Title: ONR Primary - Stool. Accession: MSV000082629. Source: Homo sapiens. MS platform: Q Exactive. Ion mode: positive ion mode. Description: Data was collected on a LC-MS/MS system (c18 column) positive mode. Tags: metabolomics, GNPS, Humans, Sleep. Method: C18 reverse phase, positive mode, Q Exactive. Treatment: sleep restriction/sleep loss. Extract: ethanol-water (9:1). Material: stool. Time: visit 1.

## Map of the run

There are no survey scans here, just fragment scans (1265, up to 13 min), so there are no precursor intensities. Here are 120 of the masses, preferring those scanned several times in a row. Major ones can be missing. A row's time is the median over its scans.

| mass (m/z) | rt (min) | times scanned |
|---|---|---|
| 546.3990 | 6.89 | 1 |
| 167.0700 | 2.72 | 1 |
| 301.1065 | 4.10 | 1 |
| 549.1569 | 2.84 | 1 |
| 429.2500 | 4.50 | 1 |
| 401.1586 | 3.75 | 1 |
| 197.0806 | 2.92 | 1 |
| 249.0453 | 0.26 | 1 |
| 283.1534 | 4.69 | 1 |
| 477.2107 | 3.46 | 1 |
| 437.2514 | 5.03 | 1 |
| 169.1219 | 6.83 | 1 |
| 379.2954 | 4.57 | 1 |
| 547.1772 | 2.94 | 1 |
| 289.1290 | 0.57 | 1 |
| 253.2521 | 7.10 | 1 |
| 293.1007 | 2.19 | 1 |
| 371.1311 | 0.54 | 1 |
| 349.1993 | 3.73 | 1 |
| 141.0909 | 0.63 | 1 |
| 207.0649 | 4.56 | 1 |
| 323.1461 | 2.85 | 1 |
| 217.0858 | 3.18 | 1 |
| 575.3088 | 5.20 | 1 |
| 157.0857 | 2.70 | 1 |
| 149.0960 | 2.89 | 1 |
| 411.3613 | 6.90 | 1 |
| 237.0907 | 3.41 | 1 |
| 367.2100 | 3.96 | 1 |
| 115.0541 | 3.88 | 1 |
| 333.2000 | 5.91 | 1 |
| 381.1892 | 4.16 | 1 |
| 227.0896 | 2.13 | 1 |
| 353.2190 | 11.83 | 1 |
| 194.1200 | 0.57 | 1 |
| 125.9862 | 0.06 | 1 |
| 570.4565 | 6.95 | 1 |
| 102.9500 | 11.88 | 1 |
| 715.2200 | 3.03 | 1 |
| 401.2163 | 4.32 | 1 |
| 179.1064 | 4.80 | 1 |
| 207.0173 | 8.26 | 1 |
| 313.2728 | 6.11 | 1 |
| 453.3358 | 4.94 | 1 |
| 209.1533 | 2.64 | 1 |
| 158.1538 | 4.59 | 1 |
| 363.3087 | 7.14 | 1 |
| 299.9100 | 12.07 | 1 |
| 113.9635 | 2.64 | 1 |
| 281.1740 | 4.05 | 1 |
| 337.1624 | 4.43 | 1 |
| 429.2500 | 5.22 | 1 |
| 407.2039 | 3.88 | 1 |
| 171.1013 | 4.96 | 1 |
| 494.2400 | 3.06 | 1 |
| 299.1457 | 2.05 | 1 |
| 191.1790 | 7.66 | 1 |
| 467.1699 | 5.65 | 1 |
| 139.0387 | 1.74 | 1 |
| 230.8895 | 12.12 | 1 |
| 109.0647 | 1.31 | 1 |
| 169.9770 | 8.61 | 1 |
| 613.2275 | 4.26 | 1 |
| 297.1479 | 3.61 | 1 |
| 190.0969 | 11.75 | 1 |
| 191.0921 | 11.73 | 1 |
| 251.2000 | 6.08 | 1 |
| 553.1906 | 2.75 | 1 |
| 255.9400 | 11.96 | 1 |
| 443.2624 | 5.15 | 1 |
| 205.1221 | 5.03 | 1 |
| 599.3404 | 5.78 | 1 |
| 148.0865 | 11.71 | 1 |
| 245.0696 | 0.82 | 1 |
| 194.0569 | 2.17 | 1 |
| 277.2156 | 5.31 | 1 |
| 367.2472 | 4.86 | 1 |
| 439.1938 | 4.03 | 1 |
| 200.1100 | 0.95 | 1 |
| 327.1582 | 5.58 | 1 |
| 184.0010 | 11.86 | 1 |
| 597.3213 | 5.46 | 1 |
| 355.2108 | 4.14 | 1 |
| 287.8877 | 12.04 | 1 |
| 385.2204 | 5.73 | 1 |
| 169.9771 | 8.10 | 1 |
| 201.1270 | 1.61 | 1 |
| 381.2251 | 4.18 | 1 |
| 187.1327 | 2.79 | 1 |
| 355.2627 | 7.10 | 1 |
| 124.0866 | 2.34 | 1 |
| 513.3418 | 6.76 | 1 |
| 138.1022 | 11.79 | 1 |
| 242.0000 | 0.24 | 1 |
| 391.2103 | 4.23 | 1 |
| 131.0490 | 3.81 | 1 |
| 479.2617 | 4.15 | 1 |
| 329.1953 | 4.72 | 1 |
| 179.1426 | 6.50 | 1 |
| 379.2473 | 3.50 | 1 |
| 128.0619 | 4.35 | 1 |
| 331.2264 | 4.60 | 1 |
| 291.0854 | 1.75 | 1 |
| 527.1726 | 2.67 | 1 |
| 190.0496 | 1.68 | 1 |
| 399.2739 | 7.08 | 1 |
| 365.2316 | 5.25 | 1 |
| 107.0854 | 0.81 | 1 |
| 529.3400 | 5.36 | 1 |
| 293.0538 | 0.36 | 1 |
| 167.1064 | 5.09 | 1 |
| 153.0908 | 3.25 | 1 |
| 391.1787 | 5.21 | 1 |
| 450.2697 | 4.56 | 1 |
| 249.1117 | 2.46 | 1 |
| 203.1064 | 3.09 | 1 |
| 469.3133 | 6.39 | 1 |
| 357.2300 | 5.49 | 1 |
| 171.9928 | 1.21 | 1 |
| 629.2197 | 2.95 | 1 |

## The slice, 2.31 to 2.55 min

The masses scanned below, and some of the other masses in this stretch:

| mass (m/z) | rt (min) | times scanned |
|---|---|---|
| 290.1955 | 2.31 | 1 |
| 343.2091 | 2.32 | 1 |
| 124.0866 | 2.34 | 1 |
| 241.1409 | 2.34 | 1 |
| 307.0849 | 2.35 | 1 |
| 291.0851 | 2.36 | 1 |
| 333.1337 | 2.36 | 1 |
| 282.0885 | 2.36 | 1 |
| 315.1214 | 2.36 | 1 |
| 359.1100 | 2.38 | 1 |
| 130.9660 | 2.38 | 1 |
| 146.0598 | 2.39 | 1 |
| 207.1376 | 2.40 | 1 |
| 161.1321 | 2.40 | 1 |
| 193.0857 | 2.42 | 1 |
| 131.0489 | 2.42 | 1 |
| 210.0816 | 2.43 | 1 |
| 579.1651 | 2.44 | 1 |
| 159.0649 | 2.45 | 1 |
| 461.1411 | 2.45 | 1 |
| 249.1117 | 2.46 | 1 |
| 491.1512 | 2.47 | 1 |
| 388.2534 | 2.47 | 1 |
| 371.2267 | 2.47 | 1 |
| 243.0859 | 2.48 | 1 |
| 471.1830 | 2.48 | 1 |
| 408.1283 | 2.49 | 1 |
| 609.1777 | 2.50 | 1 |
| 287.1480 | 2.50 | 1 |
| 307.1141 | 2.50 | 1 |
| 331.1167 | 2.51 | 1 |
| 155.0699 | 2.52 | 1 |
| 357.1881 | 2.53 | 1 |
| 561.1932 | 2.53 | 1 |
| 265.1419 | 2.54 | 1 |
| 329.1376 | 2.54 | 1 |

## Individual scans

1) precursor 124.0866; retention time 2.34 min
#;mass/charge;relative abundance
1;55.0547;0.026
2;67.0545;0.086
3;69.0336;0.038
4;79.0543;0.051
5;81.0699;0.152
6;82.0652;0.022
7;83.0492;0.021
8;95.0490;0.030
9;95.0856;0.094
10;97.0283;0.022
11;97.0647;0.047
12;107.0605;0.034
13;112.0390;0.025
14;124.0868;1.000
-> Likely formula C6H9N3 ([M+H]+, ion C6H10N3+).

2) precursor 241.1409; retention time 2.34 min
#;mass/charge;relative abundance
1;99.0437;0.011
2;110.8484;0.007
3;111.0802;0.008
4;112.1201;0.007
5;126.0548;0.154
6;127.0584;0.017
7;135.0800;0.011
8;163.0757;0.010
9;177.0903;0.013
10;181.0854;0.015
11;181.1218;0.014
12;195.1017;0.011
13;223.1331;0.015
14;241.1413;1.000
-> Unknown.

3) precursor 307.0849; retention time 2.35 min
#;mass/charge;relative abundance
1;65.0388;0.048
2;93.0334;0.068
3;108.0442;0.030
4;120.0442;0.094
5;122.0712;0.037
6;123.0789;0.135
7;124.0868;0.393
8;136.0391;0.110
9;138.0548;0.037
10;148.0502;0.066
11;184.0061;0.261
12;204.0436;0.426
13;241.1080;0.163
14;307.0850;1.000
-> Likely Cc1cc(C)nc(NS(=O)(=O)c2ccc(NC=O)cc2)n1 (C13H14N4O3S, [M+H]+). Estimated probability 0.73. Likely class: Benzene and substituted derivatives.
Assigned peaks: 307.0850: precursor | 241.1080: C13H13N4O+ (loss of H2O2S) | 204.0436: C6H10N3O3S+ (loss of C7H5N) | 184.0061: C7H6NO3S+ from *S(=O)(=O)c1ccc(NC=O)cc1 | 148.0502: C7H6N3O+ (loss of C6H9NO2S) | 138.0548: C7H8NO2+ (loss of C6H7N3OS) | 136.0391: C7H6NO2+ (loss of C6H9N3OS) | 124.0868: C6H10N3+ from *Nc1nc(C)cc(C)n1 | 123.0789: C6H9N3+• | 122.0712: C6H8N3+ from *Nc1nc(C)cc(C)n1 | 120.0442: C7H6NO+ from *c1ccc(NC=O)cc1 | 108.0442: C6H6NO+ (loss of C7H9N3O2S) | 93.0334: C6H5O+ | 65.0388: C5H5+
Chance of each structure for C13H14N4O3S [M+H]+: Cc1cc(C)nc(NS(=O)(=O)c2ccc(NC=O)cc2)n1: 0.73 | something else: 0.27

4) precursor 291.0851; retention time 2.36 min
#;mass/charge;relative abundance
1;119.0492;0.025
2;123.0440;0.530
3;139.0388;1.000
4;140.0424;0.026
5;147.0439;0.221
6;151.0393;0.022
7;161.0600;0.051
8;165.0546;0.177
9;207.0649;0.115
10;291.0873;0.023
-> C15H14O6, seen as [M+H]+. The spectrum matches epicatechin, Oc1cc(O)c2c(c1)OC(c1ccc(O)c(O)c1)C(O)C2 (MSI level 2). Alternative with the same formula: 3`,4,4`,5,7-Pentahydroxyflavan (Oc1cc(O)c2c(c1)OC(c1ccc(O)c(O)c1)CC2O). Belongs to Flavonoids.
Assigned peaks: 291.0873: precursor | 207.0649: C11H11O4+ (loss of C4H4O2) | 165.0546: C9H9O3+ (loss of C6H6O3) | 161.0600: C10H9O2+ (loss of C5H6O4) | 151.0393: C8H7O3+ (loss of C7H8O3) | 147.0439: C9H7O2+ (loss of C6H8O4) | 139.0388: C7H7O3+ (loss of C8H8O3) | 123.0440: C7H7O2+ (loss of C8H8O4) | 119.0492: C8H7O+ (loss of C7H8O5)

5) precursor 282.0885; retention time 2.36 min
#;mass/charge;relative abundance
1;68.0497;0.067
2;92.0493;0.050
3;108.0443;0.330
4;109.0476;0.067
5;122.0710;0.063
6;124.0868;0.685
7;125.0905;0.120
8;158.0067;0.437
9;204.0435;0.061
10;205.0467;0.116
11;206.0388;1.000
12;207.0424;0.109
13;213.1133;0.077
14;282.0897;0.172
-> Low-mass fragments fit 124.0868 C6H10N3+, 122.0710 C6H8N3+, 108.0443 C6H6NO+, 68.0497 C4H6N+.

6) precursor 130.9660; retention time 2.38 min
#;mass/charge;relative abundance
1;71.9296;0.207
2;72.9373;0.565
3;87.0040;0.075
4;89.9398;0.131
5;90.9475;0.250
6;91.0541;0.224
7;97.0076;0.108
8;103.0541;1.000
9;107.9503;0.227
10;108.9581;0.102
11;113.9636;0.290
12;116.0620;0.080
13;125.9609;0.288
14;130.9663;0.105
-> Reads as iron adduct ion (FeC2H5NO2+). Estimated probability 0.97.

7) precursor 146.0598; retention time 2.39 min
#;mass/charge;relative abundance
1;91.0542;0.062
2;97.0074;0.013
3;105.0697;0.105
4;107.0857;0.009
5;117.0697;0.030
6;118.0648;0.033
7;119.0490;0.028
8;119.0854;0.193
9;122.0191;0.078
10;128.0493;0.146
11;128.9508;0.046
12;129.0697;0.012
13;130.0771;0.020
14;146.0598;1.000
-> The ion is C9H8NO+.

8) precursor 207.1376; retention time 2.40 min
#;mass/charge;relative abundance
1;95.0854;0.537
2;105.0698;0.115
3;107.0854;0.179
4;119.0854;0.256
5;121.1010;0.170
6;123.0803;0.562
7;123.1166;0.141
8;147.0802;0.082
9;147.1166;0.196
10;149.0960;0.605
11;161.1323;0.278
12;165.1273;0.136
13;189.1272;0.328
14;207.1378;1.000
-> The ion is C13H19O2+. Estimated probability 1.00.
Assigned peaks: 207.1378: precursor | 189.1272: C13H17O+ (loss of H2O) | 165.1273: C11H17O+ (loss of C2H2O) | 161.1323: C12H17+ (loss of CH2O2) | 149.0960: C10H13O+ (loss of C3H6O) | 147.1166: C11H15+ (loss of C2H4O2) | 147.0802: C10H11O+ (loss of C3H8O) | 123.1166: C9H15+ (loss of C4H4O2) | 123.0803: C8H11O+ (loss of C5H8O) | 121.1010: C9H13+ (loss of C4H6O2) | 119.0854: C9H11+ (loss of C4H8O2) | 107.0854: C8H11+ (loss of C5H8O2) | 105.0698: C8H9+ (loss of C5H10O2) | 95.0854: C7H11+ (loss of C6H8O2)
Chance of each structure for C13H18O2 [M+H]+: 4-Oxo-b-ionone, CC(=O)C=CC1=C(C)C(=O)CCC1(C)C: 0.08 | 3,5,5-trimethyl-4-[(E)-3-oxobut-1-enyl]cyclohex-2-en-1-one, CC(=O)C=CC1C(C)=CC(=O)CC1(C)C: 0.05 | something else: 0.87

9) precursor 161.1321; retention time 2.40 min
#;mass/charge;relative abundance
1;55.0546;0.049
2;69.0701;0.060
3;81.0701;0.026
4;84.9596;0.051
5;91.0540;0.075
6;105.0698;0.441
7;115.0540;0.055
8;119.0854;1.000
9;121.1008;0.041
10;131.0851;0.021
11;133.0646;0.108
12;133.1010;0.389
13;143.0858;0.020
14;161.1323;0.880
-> The ion is C12H17+. Estimated probability 1.00.
Assigned peaks: 161.1323: precursor | 133.1010: C10H13+ (loss of C2H4) | 121.1008: C9H13+ (loss of C3H4) | 119.0854: C9H11+ (loss of C3H6) | 105.0698: C8H9+ (loss of C4H8) | 91.0540: C7H7+ (loss of C5H10) | 69.0701: C5H9+ (loss of C7H8) | 55.0546: C4H7+ (loss of C8H10)

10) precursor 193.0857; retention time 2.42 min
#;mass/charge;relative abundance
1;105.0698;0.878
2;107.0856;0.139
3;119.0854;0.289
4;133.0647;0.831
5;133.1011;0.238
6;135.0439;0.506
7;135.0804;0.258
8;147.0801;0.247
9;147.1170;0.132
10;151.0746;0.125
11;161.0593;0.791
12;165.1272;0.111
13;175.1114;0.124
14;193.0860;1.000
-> The ion is C11H13O3+. Estimated probability 1.00.
Assigned peaks: 193.0860: precursor | 161.0593: C10H9O2+ (loss of CH4O) | 151.0746: C9H11O2+ (loss of C2H2O) | 147.0801: C10H11O+ (loss of CH2O2) | 135.0804: C9H11O+ (loss of C2H2O2) | 135.0439: C8H7O2+ (loss of C3H6O) | 133.0647: C9H9O+ (loss of C2H4O2) | 119.0854: C9H11+ (loss of C2H2O3) | 107.0856: C8H11+ (loss of C3H2O3) | 105.0698: C8H9+ (loss of C3H4O3)

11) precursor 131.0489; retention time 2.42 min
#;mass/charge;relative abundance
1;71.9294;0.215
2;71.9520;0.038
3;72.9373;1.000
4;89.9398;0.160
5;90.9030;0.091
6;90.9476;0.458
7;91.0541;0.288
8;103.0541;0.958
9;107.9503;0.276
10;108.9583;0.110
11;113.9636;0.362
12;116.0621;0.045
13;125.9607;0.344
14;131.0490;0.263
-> The ion is C9H7O+. Much of the strong signal is not assigned to this ion.

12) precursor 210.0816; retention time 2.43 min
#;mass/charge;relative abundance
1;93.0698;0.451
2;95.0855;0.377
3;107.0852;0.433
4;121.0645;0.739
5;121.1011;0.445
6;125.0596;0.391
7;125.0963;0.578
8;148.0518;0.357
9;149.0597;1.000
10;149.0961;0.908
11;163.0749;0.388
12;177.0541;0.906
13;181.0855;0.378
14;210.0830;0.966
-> Low-mass fragments fit 149.0961 C10H13O+.

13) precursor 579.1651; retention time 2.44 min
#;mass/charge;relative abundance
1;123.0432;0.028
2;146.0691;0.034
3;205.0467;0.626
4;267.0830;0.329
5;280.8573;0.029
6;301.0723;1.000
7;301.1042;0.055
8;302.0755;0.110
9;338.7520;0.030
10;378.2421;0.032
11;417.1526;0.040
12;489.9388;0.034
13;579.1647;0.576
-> The ion is C25H32NaO14+. A better scan would help confirm this.

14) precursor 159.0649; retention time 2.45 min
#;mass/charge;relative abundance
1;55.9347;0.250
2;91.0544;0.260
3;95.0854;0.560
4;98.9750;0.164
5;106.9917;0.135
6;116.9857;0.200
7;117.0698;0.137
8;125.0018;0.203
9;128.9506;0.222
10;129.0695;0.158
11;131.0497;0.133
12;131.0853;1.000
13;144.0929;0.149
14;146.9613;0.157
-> Low-mass fragments fit 91.0544 C7H7+. Commonly read as 91.0544 (benzyl or tropylium), though other structures fit.

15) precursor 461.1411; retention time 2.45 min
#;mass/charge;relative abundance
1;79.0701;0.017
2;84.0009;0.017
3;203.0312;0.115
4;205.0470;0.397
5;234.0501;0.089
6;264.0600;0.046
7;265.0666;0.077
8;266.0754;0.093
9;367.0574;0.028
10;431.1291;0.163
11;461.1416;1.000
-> Likely formula C21H26O10 ([M+Na]+, ion C21H26NaO10+). Estimated probability 0.90.
Assigned peaks: 461.1416: precursor | 431.1291: C20H24NaO9+ (loss of CH2O) | 266.0754: C11H15NaO6+• | 264.0600: C11H13NaO6+• | 234.0501: C10H11NaO5+• | 205.0470: C9H10NaO4+ | 203.0312: C9H8NaO4+
Chance of each structure for C21H26O10 [M+Na]+: COc1cc(C(O)C(CO)Oc2c(OC)cc(C(=O)C(O)CO)cc2OC)ccc1O (in silico): 0.16 | something else: 0.84

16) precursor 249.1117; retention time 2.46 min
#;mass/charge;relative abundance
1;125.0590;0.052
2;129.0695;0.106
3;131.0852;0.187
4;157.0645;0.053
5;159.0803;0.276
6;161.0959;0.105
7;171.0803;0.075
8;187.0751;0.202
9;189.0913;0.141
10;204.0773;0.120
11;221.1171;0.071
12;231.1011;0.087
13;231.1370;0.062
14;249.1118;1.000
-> The ion is C14H17O4+. Estimated probability 1.00.
Assigned peaks: 249.1118: precursor | 231.1011: C14H15O3+ (loss of H2O) | 221.1171: C13H17O3+ (loss of CO) | 204.0773: C12H12O3+• | 189.0913: C12H13O2+ (loss of C2H4O2) | 187.0751: C12H11O2+ (loss of C2H6O2) | 171.0803: C12H11O+ (loss of C2H6O3) | 161.0959: C11H13O+ (loss of C3H4O3) | 159.0803: C11H11O+ (loss of C3H6O3) | 157.0645: C11H9O+ (loss of C3H8O3) | 131.0852: C10H11+ (loss of C4H6O4) | 129.0695: C10H9+ (loss of C4H8O4) | 125.0590: C7H9O2+ (loss of C7H8O2)

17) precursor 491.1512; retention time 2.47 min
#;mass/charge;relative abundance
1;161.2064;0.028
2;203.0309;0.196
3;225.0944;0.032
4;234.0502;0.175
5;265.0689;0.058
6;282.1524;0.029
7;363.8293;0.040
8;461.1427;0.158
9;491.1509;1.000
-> Likely formula C22H28O11 ([M+Na]+, ion C22H28NaO11+). Estimated probability 0.88.
Assigned peaks: 491.1509: precursor | 461.1427: C21H26NaO10+ (loss of CH2O) | 265.0689: C11H14NaO6+ | 234.0502: C10H11NaO5+• | 203.0309: C9H8NaO4+
Chance of each structure for C22H28O11 [M+Na]+: COc1cc(C(O)C(CO)Oc2c(OC)cc(C(=O)C(O)CO)cc2OC)cc(OC)c1O (in silico): 0.20 | something else: 0.80

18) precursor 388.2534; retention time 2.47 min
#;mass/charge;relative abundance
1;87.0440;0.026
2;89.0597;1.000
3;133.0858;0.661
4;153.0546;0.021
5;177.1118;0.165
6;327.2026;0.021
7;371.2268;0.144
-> Likely Octaethylene glycol, OCCOCCOCCOCCOCCOCCOCCOCCO (C16H34O9, [M+NH4]+). Estimated probability 0.90. Likely class: Organooxygen compounds.
Assigned peaks: 371.2268: C16H35O9+ (loss of NH3) | 177.1118: C8H17O4+ from *CCOCCOCCOCCO | 133.0858: C6H13O3+ from *CCOCCOCCO | 89.0597: C4H9O2+ from *CCOCCO
Chance of each structure for C16H34O9 [M+NH4]+: Octaethylene glycol, OCCOCCOCCOCCOCCOCCOCCOCCO: 0.90 | something else: 0.10

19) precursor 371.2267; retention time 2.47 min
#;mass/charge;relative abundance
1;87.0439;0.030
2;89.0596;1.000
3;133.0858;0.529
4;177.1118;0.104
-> Appears at about the same time as scan 18, and the two masses fit one molecule, C16H34O9, as [M+NH4]+ there and [M+H]+ here. Best structure, with high confidence: Octaethylene glycol, OCCOCCOCCOCCOCCOCCOCCOCCO (C16H34O9, [M+H]+). Estimated probability 0.92. Likely class: Organooxygen compounds.
Assigned peaks: 177.1118: C8H17O4+ from *CCOCCOCCOCCO | 133.0858: C6H13O3+ from *CCOCCOCCO | 89.0596: C4H9O2+ from *CCOCCO
Chance of each structure for C16H34O9 [M+H]+: Octaethylene glycol, OCCOCCOCCOCCOCCOCCOCCOCCO: 0.92 | something else: 0.08

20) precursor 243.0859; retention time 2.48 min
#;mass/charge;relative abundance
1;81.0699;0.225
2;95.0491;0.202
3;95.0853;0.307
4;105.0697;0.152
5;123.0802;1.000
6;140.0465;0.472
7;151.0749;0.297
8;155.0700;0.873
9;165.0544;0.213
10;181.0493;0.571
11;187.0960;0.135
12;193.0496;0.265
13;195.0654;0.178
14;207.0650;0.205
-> [M+H]+ of C11H14O6; best candidate, uncertain: 2,3-dihydroxy-1-(4-hydroxy-3,5-dimethoxyphenyl)propan-1-one, COc1cc(C(=O)C(O)CO)cc(OC)c1O. Estimated probability 0.56.
Assigned peaks: 207.0650: C11H11O4+ (loss of 2 H2O) | 195.0654: C10H11O4+ (loss of CH4O2) | 193.0496: C10H9O4+ | 187.0960: C9H15O4+ (loss of C2O2) | 181.0493: C9H9O4+ (loss of C2H6O2) | 165.0544: C9H9O3+ (loss of C2H6O3) | 155.0700: C8H11O3+ (loss of C3H4O3) | 151.0749: C9H11O2+ (loss of C2H4O4) | 140.0465: C7H8O3+• | 123.0802: C8H11O+ (loss of C3H4O5) | 105.0697: C8H9+ (loss of C3H6O6) | 95.0853: C7H11+ (loss of C4H4O6) | 95.0491: C6H7O+ (loss of C5H8O5) | 81.0699: C6H9+ (loss of C5H6O6)
Chance of each structure for C11H14O6 [M+H]+: 2,3-dihydroxy-1-(4-hydroxy-3,5-dimethoxyphenyl)propan-1-one, COc1cc(C(=O)C(O)CO)cc(OC)c1O: 0.56 | methyl 2-hydroxy-2-(4-hydroxy-3,5-dimethoxyphenyl)acetate, COC(=O)C(O)c1cc(OC)c(O)c(OC)c1: 0.03 | something else: 0.41

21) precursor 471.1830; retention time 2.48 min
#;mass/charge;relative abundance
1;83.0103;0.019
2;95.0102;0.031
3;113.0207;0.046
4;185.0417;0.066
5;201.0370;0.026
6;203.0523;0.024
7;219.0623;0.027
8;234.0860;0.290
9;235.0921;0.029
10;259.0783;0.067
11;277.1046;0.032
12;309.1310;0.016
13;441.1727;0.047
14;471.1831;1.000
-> Likely formula C20H32O11 ([M+Na]+, ion C20H32NaO11+). Estimated probability 1.00. Likely class: Benzene and substituted derivatives.
Assigned peaks: 471.1831: precursor | 441.1727: C19H30NaO10+ (loss of CH2O) | 309.1310: C14H22NaO6+ (loss of C6H10O5) | 277.1046: C13H18NaO5+ (loss of C7H14O6) | 259.0783: C9H16NaO7+ | 234.0860: C11H15NaO4+• | 219.0623: C10H12NaO4+ | 203.0523: C6H12NaO6+ | 201.0370: C6H10NaO6+ | 185.0417: C6H10NaO5+ | 113.0207: C3H6NaO3+ | 95.0102: C3H4NaO2+ | 83.0103: C2H4NaO2+
Chance of each structure for C20H32O11 [M+Na]+: COc1cc(CCCO)cc(OC)c1OC(CO)COC1OC(CO)C(O)C(O)C1O (in silico): 0.19 | COc1cc(OC(CO)COC2OC(CO)C(O)C(O)C2O)c(OC)cc1CCCO: 0.13 | something else: 0.68

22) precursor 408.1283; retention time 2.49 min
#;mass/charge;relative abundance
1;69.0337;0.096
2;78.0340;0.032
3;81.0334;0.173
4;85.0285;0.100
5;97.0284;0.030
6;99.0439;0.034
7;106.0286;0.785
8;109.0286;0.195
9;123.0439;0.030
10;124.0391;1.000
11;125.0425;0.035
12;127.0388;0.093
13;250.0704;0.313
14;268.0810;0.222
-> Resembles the [M+H]+ spectrum of Poliothrysoside (O=C(OCC1OC(Oc2ccc(O)cc2CO)C(O)C(O)C1O)c1ccccc1, m/z 407.1337); the precursor differs by +N -CH. Likely C19H21NO9, observed as [M+H]+. The scaffold is a hypothesis.
Assigned peaks: 268.0810: C12H14NO6+ (loss of C7H8O3) | 250.0704: C12H12NO5+ (loss of C7H10O4) | 127.0388: C6H7O3+ | 124.0391: C6H6NO2+ | 123.0439: C7H7O2+ | 109.0286: C6H5O2+ | 106.0286: C6H4NO+ | 97.0284: C5H5O2+ | 85.0285: C4H5O2+ | 81.0334: C5H5O+ | 78.0340: C5H4N+

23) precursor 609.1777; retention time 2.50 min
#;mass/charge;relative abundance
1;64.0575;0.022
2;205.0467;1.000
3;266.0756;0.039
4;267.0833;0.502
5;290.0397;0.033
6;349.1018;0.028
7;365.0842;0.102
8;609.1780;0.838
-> Likely formula C26H34O15 ([M+Na]+, ion C26H34NaO15+). Estimated probability 0.96. Likely class: Tannins.
Assigned peaks: 609.1780: precursor | 365.0842: C15H18NaO9+ | 267.0833: C11H16NaO6+ | 205.0467: C9H10NaO4+
Chance of each structure for C26H34O15 [M+Na]+: COc1cc(C(=O)OCC2OC(OC(CO)C(O)c3cc(OC)c(O)c(OC)c3)C(O)C(O)C2O)cc(OC)c1O: 0.22 | COc1cc(C(=O)OCC2OC(Oc3c(OC)cc(C(O)C(O)CO)cc3OC)C(O)C(O)C2O)cc(OC)c1O (in silico): 0.15 | something else: 0.63

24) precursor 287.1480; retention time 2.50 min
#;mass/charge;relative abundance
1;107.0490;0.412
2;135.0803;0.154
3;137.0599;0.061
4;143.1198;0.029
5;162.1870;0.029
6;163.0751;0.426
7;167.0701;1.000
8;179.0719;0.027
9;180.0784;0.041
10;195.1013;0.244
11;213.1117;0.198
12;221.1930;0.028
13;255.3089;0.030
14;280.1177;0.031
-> [M+H]+ of C14H22O6; best candidate, uncertain: COc1cc(CCCO)cc(OC)c1OC(CO)CO. Estimated probability 0.67. Likely class: Benzene and substituted derivatives.
Assigned peaks: 213.1117: C11H17O4+ (loss of C3H6O2) | 195.1013: C11H15O3+ (loss of C3H8O3) | 167.0701: C9H11O3+ (loss of C5H12O3) | 137.0599: C8H9O2+ (loss of C6H14O4) | 135.0803: C9H11O+ (loss of C5H12O5) | 107.0490: C7H7O+ (loss of C7H16O5)
Chance of each structure for C14H22O6 [M+H]+: COc1cc(CCCO)cc(OC)c1OC(CO)CO: 0.67 | something else: 0.33

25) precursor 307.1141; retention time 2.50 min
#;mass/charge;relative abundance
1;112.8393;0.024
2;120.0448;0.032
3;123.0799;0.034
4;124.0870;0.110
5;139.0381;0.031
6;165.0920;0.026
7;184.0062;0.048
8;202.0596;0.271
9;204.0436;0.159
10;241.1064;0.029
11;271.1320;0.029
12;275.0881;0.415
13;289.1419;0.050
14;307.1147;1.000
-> Tentative composition C14H20NaO6+. A better scan would help confirm this. Estimated probability 0.77.
Assigned peaks: 307.1147: precursor | 275.0881: C13H16NaO5+ (loss of CH4O) | 241.1064: C12H17O5+ (loss of C2H3NaO) | 202.0596: C10H11NaO3+• | 139.0381: C7H7O3+ (loss of C7H13NaO3) | 123.0799: C8H11O+ (loss of C6H9NaO5)

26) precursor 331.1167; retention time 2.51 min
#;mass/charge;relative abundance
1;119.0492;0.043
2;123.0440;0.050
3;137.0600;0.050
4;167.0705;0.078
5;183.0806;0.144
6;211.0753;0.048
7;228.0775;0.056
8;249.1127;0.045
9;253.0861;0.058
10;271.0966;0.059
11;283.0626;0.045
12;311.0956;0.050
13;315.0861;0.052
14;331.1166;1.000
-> Tentative composition C18H19O6+. Estimated probability 0.79.
Assigned peaks: 331.1166: precursor | 315.0861: C17H15O6+ (loss of CH4) | 271.0966: C16H15O4+ (loss of C2H4O2) | 253.0861: C16H13O3+ (loss of C2H6O3) | 249.1127: C14H17O4+ (loss of C4H2O2) | 228.0775: C14H12O3+• | 211.0753: C14H11O2+ (loss of C4H8O4) | 183.0806: C13H11O+ (loss of C5H8O5) | 167.0705: C9H11O3+ (loss of C9H8O3) | 137.0600: C8H9O2+ (loss of C10H10O4) | 123.0440: C7H7O2+ | 119.0492: C8H7O+
Chance of each structure for C18H18O6 [M+H]+: COc1c2c(c(OC)c3c(OC)cccc13)COC1CC(=O)OC21: 0.16 | COc1c2c(c(C=O)c3c(COC(C)=O)coc13)C(C)C(O)C=C2: 0.04 | something else: 0.80

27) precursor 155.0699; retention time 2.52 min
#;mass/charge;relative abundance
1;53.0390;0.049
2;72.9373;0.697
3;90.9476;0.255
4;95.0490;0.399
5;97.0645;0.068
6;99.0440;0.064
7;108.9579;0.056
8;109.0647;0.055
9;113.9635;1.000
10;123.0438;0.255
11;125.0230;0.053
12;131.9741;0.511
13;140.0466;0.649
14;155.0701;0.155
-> Likely formula C8H10O3 ([M+H]+, ion C8H11O3+). Much of the strong signal is not assigned to this ion.

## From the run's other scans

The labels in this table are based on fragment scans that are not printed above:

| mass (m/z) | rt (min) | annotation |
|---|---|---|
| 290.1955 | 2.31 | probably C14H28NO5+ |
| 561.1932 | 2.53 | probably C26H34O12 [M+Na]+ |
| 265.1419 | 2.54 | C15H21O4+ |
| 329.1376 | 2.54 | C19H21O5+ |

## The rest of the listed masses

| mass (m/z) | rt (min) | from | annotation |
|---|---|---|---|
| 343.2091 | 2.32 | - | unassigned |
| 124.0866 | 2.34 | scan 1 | probably C6H9N3 [M+H]+ |
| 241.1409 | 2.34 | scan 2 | unassigned |
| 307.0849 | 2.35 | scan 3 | likely Cc1cc(C)nc(NS(=O)(=O)c2ccc(NC=O)cc2)n1, C13H14N4O3S [M+H]+ |
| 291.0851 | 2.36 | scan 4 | putatively epicatechin or an isomer, C15H14O6 [M+H]+ |
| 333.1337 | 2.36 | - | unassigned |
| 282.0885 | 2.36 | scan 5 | unassigned |
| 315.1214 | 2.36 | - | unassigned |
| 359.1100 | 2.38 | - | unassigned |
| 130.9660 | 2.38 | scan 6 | probably an iron adduct ion |
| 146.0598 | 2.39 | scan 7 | probably C9H8NO+ |
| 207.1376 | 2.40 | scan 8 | C13H19O2+ |
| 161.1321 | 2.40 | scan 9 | C12H17+ |
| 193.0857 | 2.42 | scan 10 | C11H13O3+ |
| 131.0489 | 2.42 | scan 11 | probably C9H7O+ (the spectrum may be mixed) |
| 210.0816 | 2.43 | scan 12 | unassigned |
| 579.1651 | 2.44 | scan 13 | probably C25H32NaO14+ |
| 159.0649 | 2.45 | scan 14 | unassigned |
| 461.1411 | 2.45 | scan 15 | probably C21H26O10 [M+Na]+ |
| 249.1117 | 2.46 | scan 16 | C14H17O4+ |
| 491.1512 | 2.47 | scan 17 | probably C22H28O11 [M+Na]+ |
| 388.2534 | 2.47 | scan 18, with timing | probably [M+NH4]+ of the molecule that gives 371.2267 (Octaethylene glycol), usually a lab contaminant |
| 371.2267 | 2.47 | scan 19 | Octaethylene glycol, C16H34O9 [M+H]+, usually a lab contaminant |
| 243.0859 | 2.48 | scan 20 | tentatively 2,3-dihydroxy-1-(4-hydroxy-3,5-dimethoxyphenyl)propan-1-one, C11H14O6 [M+H]+ |
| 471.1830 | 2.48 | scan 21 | probably C20H32O11 [M+Na]+ |
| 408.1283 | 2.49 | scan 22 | probably C19H21NO9 [M+H]+ |
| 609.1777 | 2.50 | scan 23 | probably C26H34O15 [M+Na]+ |
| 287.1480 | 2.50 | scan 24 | tentatively COc1cc(CCCO)cc(OC)c1OC(CO)CO, C14H22O6 [M+H]+ |
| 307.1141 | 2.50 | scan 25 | tentatively C14H20NaO6+ |
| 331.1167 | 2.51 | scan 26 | tentatively C18H19O6+ |
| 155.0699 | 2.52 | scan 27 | probably C8H10O3 [M+H]+ (the spectrum may be mixed) |
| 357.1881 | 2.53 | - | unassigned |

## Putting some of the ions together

- At 2.47 min, 2 masses probably come from one molecule, Octaethylene glycol (C16H34O9), usually a lab contaminant: 371.2267 [M+H]+ and 388.2534 [M+NH4]+.